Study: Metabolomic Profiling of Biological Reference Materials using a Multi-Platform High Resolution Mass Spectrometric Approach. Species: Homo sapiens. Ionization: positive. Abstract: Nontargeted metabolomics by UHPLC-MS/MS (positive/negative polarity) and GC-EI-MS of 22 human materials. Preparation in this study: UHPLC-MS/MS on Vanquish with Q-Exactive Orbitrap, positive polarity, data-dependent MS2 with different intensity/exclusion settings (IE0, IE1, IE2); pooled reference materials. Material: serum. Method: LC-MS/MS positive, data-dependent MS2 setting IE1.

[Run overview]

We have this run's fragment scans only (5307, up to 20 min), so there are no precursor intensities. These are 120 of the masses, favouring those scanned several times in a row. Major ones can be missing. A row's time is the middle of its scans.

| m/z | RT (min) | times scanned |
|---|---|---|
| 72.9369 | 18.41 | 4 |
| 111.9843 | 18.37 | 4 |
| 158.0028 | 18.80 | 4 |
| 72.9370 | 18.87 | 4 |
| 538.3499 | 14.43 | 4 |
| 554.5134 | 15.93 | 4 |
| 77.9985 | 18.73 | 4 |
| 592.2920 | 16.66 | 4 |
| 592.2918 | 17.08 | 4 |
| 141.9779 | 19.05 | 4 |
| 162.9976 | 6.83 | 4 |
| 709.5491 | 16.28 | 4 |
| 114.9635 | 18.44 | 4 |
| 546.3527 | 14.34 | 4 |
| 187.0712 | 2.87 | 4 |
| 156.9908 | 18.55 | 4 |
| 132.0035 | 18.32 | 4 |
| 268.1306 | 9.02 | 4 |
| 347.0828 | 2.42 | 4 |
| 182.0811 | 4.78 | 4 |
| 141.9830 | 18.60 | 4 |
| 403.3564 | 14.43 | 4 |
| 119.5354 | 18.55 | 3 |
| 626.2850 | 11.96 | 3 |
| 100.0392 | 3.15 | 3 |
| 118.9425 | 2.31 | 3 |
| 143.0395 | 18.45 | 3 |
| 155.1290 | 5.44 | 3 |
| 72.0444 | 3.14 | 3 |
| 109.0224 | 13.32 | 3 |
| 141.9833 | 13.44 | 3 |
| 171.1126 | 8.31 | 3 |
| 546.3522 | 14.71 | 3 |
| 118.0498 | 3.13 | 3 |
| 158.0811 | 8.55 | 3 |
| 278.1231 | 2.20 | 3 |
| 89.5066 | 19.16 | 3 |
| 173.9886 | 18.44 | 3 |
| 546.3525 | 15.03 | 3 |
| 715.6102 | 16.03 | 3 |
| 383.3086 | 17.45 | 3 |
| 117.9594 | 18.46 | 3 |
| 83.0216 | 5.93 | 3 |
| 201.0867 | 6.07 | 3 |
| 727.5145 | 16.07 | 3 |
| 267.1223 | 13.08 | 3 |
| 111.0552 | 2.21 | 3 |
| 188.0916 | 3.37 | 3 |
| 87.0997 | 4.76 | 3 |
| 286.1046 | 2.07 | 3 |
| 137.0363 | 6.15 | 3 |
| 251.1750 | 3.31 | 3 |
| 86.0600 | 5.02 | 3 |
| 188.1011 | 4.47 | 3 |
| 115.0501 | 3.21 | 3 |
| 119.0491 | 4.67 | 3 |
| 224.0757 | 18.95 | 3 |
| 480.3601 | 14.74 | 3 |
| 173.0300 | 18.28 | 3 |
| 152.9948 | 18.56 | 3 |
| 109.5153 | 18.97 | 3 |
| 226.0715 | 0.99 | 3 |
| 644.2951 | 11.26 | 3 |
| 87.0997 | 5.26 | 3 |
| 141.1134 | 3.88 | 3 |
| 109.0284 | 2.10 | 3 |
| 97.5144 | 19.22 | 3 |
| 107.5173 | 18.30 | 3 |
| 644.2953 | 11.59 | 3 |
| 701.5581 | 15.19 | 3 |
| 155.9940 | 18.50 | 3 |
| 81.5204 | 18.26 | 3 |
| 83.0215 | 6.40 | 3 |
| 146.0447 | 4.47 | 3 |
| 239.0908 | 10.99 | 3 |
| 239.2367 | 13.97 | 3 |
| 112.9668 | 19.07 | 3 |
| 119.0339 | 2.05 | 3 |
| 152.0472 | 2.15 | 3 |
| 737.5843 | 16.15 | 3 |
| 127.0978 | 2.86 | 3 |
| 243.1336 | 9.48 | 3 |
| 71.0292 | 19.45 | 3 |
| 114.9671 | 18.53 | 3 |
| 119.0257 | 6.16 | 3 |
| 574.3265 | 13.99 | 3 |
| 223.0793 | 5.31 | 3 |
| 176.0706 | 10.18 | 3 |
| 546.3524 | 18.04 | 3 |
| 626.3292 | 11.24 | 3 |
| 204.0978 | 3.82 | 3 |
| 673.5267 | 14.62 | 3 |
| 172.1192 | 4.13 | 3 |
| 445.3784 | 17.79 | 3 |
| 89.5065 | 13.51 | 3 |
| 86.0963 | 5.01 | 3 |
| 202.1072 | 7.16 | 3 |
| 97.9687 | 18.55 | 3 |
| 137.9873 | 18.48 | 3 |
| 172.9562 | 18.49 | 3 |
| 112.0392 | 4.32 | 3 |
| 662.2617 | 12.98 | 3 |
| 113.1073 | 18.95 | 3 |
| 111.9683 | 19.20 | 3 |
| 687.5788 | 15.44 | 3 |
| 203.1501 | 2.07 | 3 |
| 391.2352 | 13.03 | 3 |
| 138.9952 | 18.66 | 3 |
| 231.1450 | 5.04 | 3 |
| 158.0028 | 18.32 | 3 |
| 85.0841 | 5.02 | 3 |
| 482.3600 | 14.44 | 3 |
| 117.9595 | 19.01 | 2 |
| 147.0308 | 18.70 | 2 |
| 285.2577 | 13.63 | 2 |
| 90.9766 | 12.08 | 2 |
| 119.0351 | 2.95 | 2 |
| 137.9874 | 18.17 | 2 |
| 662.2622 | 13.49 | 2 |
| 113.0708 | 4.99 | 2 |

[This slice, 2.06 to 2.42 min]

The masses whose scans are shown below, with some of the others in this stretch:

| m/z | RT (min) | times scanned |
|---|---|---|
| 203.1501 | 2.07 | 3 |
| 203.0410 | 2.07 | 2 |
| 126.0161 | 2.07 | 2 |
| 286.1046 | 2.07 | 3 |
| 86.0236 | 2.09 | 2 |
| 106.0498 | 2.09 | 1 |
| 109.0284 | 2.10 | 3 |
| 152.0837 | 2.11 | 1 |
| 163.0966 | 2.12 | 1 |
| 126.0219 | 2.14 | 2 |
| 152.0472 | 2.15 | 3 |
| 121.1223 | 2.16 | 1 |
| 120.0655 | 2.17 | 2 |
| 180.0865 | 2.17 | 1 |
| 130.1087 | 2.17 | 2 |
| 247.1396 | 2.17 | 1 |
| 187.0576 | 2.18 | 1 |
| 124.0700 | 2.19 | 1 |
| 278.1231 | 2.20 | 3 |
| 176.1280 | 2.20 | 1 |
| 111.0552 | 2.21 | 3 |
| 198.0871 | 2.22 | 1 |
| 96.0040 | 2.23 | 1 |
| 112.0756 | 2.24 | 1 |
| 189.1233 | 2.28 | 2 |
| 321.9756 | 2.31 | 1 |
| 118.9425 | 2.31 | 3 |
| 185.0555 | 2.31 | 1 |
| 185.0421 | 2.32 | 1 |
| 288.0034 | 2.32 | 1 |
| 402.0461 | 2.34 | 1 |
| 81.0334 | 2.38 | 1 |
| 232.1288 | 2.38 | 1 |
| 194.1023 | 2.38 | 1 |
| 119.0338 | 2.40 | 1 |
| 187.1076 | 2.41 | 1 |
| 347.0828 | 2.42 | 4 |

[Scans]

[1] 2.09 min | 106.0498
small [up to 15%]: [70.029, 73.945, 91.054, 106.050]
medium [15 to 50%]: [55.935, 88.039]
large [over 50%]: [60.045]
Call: [M+H]+ of C3H7NO3, probably SERINE, NC(CO)C(=O)O.
Candidates for C3H7NO3 [M+H]+, with the chance of each:
  SERINE, NC(CO)C(=O)O 0.80
  other 0.20
Peaks:
  m/z 106.050 precursor
  m/z 88.039 C3H6NO2+ (loss of H2O)
  m/z 60.045 C2H6NO+ (loss of CH2O2)

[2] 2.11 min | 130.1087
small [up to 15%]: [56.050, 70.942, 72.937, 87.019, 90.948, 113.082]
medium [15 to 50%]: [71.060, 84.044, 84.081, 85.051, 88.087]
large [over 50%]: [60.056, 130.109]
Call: Ion C4H12N5+, likely [M+H]+ of C4H11N5; structure open. Likely class: Organonitrogen compounds.
Peaks:
  m/z 130.109 precursor
  m/z 113.082 C4H9N4+ (loss of NH3)
  m/z 88.087 C3H10N3+ (loss of CH2N2)
  m/z 71.060 C3H7N2+ (loss of CH5N3)

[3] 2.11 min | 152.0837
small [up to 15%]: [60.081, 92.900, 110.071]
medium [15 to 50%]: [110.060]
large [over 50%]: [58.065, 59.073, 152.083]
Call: Fragments with one fitting formula: 110.060 C6H8NO+, 58.065 C3H8N+. No formula scored well. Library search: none.

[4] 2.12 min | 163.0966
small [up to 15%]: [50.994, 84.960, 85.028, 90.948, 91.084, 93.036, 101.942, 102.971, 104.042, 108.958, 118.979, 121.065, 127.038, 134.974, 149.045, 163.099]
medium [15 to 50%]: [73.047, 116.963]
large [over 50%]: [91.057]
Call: No formula scored well. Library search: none.

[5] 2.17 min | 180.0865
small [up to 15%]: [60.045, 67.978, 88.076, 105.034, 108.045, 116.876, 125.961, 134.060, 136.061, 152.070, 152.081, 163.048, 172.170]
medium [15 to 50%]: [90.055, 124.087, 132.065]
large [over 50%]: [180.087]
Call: Ion C6H14NO5+, likely [M+H]+ of C6H13NO5; structure open.
Candidates for C6H13NO5 [M+H]+, with the chance of each:
  Tricine, O=C(O)CNC(CO)(CO)CO 0.12
  Glucosamine, NC1C(O)OC(CO)C(O)C1O 0.05
  other 0.83
Peaks:
  m/z 180.087 precursor
  m/z 136.061 C4H10NO4+ (loss of C2H4O)
  m/z 132.065 C5H10NO3+ (loss of CH4O2)
  m/z 108.045 C6H6NO+
  m/z 90.055 C3H8NO2+ (loss of C3H6O3)
  m/z 88.076 C4H10NO+ (loss of C2H4O4)
  m/z 60.045 C2H6NO+

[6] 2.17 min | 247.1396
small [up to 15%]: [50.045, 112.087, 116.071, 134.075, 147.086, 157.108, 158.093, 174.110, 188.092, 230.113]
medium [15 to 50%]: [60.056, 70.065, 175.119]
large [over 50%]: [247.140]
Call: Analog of Arginine ethyl ester (CCOC(=O)C(N)CCCNC(=N)N); mass difference +43.9898, +CO2. (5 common, 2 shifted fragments) That gives C9H18N4O4 ([M+H]+). Most simply a carboxyl group added, position undetermined. The formula is firmer than the structure.
Peaks:
  m/z 247.140 precursor
  m/z 230.113 C9H16N3O4+ (loss of NH3)
  m/z 188.092 C8H14NO4+ (loss of CH5N3)
  m/z 158.093 C6H12N3O2+ (loss of C3H7NO2)
  m/z 157.108 C6H13N4O+ (loss of C3H6O3)
  m/z 112.087 C5H10N3+
  m/z 70.065 C4H8N+

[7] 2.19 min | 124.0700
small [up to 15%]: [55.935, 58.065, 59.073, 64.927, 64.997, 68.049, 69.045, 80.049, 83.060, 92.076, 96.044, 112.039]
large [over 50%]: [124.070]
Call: Neutral losses: C3H9N to 64.997. No formula scored well. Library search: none.

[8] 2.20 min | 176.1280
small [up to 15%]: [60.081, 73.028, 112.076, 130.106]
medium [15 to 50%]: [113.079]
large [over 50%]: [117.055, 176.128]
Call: Composition C8H18NO3+; not identified further.
Peaks:
  m/z 176.128 precursor
  m/z 117.055 C5H9O3+ (loss of C3H9N)
  m/z 112.076 C6H10NO+
  m/z 73.028 C3H5O2+
  m/z 60.081 C3H10N+

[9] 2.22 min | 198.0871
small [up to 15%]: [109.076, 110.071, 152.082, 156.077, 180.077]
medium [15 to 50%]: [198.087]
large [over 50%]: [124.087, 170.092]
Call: Ion C8H12N3O3+, likely [M+H]+ of C8H11N3O3; structure open.
Peaks:
  m/z 198.087 precursor
  m/z 180.077 C8H10N3O2+ (loss of H2O)
  m/z 170.092 C7H12N3O2+ (loss of CO)
  m/z 156.077 C6H10N3O2+ (loss of C2H2O)
  m/z 152.082 C7H10N3O+ (loss of CH2O2)
  m/z 124.087 C6H10N3+ (loss of C2H2O3)
  m/z 110.071 C5H8N3+ (loss of C3H4O3)
  m/z 109.076 C6H9N2+ (loss of C2H3NO3)

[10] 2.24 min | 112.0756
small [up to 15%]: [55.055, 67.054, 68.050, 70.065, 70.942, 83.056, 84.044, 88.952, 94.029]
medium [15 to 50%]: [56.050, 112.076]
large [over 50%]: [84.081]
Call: Composition C6H10NO+; not identified further. Possibly formed in the source.
Peaks:
  m/z 112.076 precursor
  m/z 84.081 C5H10N+ (loss of CO)
  m/z 70.065 C4H8N+ (loss of C2H2O)
  m/z 68.050 C4H6N+ (loss of C2H4O)
  m/z 56.050 C3H6N+ (loss of C3H4O)

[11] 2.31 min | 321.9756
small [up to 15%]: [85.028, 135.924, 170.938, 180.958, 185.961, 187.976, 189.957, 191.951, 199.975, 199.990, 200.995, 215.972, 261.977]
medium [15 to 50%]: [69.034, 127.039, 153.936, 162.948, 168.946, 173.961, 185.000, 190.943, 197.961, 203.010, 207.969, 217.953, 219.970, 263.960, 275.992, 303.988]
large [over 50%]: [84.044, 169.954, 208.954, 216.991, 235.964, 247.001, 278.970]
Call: Likely inorganic or metal-containing ion.

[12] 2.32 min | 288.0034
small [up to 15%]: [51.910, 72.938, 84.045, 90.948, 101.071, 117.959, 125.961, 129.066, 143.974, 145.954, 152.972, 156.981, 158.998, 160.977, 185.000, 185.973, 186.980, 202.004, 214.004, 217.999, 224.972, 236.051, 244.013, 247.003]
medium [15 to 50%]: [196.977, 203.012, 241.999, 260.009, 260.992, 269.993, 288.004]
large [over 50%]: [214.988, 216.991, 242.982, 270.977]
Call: Neutral losses: NH3 to 270.977, HCN to 260.992, CH3NO to 242.982, CH2O2 to 241.999. Fragments with one fitting formula: 84.045 C4H6NO+. No formula scored well. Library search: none.

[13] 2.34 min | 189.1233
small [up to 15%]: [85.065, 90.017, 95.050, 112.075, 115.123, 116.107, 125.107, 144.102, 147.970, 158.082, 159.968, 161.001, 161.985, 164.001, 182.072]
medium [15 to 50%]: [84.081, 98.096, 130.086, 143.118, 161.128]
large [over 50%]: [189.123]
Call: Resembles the [M+H]+ spectrum of N2-Formyl Lysine (NCCCCC(N=CO)C(=O)O, m/z 175.1077); the precursor differs by +CH2. (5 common, 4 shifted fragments) Ion C8H17N2O3+, neutral C8H16N2O3. Most simply one more CH2 (methylated form or homolog), position undetermined. The formula is firmer than the structure.
Peaks:
  m/z 189.123 precursor
  m/z 161.128 C7H17N2O2+ (loss of CO)
  m/z 158.082 C7H12NO3+ (loss of CH5N)
  m/z 144.102 C7H14NO2+ (loss of CH3NO)
  m/z 143.118 C7H15N2O+ (loss of CH2O2)
  m/z 130.086 C6H12NO2+ (loss of C2H5NO)
  m/z 116.107 C6H14NO+ (loss of C2H3NO2)
  m/z 115.123 C6H15N2+ (loss of C2H2O3)
  m/z 112.075 C6H10NO+ (loss of C2H7NO2)
  m/z 98.096 C6H12N+ (loss of C2H5NO3)
  m/z 95.050 C6H7O+
  m/z 85.065 C5H9O+
  m/z 84.081 C5H10N+

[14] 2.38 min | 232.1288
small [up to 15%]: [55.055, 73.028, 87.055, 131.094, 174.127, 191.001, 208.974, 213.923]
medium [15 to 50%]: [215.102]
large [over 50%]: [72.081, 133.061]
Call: Ion C9H18N3O4+, likely [M+H]+ of C9H17N3O4; structure open. Likely class: Carboxylic acids and derivatives.
Candidates for C9H17N3O4 [M+H]+, with the chance of each:
  H-Val-Asn-OH, CC(C)C(N)C(=O)NC(CC(N)=O)C(=O)O 0.48
  other 0.52
Peaks:
  m/z 215.102 C9H15N2O4+ (loss of NH3)
  m/z 133.061 C4H9N2O3+ (loss of C5H9NO)
  m/z 87.055 C3H7N2O+
  m/z 72.081 C4H10N+
  m/z 55.055 C4H7+

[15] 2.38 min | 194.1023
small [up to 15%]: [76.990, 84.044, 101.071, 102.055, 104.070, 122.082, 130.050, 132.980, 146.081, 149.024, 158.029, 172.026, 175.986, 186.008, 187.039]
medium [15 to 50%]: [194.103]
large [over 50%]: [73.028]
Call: Ion formula probably C7H16NO5+.
Peaks:
  m/z 194.103 precursor
  m/z 146.081 C6H12NO3+ (loss of CH4O2)
  m/z 84.044 C4H6NO+
  m/z 73.028 C3H5O2+

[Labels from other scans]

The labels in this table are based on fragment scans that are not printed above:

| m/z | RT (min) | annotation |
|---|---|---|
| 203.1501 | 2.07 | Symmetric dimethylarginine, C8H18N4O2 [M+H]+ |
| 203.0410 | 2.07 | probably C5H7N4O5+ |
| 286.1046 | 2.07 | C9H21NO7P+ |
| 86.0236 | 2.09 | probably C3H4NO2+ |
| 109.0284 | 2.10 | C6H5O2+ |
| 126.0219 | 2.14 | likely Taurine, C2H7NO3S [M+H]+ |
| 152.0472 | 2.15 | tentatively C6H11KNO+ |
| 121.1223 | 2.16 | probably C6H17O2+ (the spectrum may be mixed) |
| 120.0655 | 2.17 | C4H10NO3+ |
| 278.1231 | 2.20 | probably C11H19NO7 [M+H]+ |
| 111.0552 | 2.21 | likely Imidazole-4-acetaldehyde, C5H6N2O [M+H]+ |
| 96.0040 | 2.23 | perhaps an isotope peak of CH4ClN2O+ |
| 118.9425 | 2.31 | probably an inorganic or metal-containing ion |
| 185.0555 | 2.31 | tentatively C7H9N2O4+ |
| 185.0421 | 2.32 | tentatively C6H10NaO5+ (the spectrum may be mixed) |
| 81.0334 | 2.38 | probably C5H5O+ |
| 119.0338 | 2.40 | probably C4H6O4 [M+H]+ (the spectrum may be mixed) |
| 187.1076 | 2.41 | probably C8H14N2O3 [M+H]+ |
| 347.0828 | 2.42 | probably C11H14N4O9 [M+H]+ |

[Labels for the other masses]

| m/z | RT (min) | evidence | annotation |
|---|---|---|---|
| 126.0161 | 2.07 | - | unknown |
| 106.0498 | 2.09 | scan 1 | likely SERINE, C3H7NO3 [M+H]+ |
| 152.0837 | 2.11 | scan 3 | unknown |
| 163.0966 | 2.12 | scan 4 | unknown |
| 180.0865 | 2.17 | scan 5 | probably C6H13NO5 [M+H]+ |
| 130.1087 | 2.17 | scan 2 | probably C4H11N5 [M+H]+ |
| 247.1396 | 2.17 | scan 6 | probably C9H18N4O4 [M+H]+ |
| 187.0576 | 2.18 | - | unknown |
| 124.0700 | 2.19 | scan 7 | unknown |
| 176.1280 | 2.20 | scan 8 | C8H18NO3+ |
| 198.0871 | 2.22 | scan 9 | probably C8H11N3O3 [M+H]+ |
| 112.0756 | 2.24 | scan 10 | C6H10NO+ |
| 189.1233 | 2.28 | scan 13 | probably C8H16N2O3 [M+H]+ |
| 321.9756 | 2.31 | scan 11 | probably an inorganic or metal-containing ion |
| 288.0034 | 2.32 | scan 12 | unknown |
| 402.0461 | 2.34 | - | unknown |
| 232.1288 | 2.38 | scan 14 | probably C9H17N3O4 [M+H]+ |
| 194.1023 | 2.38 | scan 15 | tentatively C7H16NO5+ |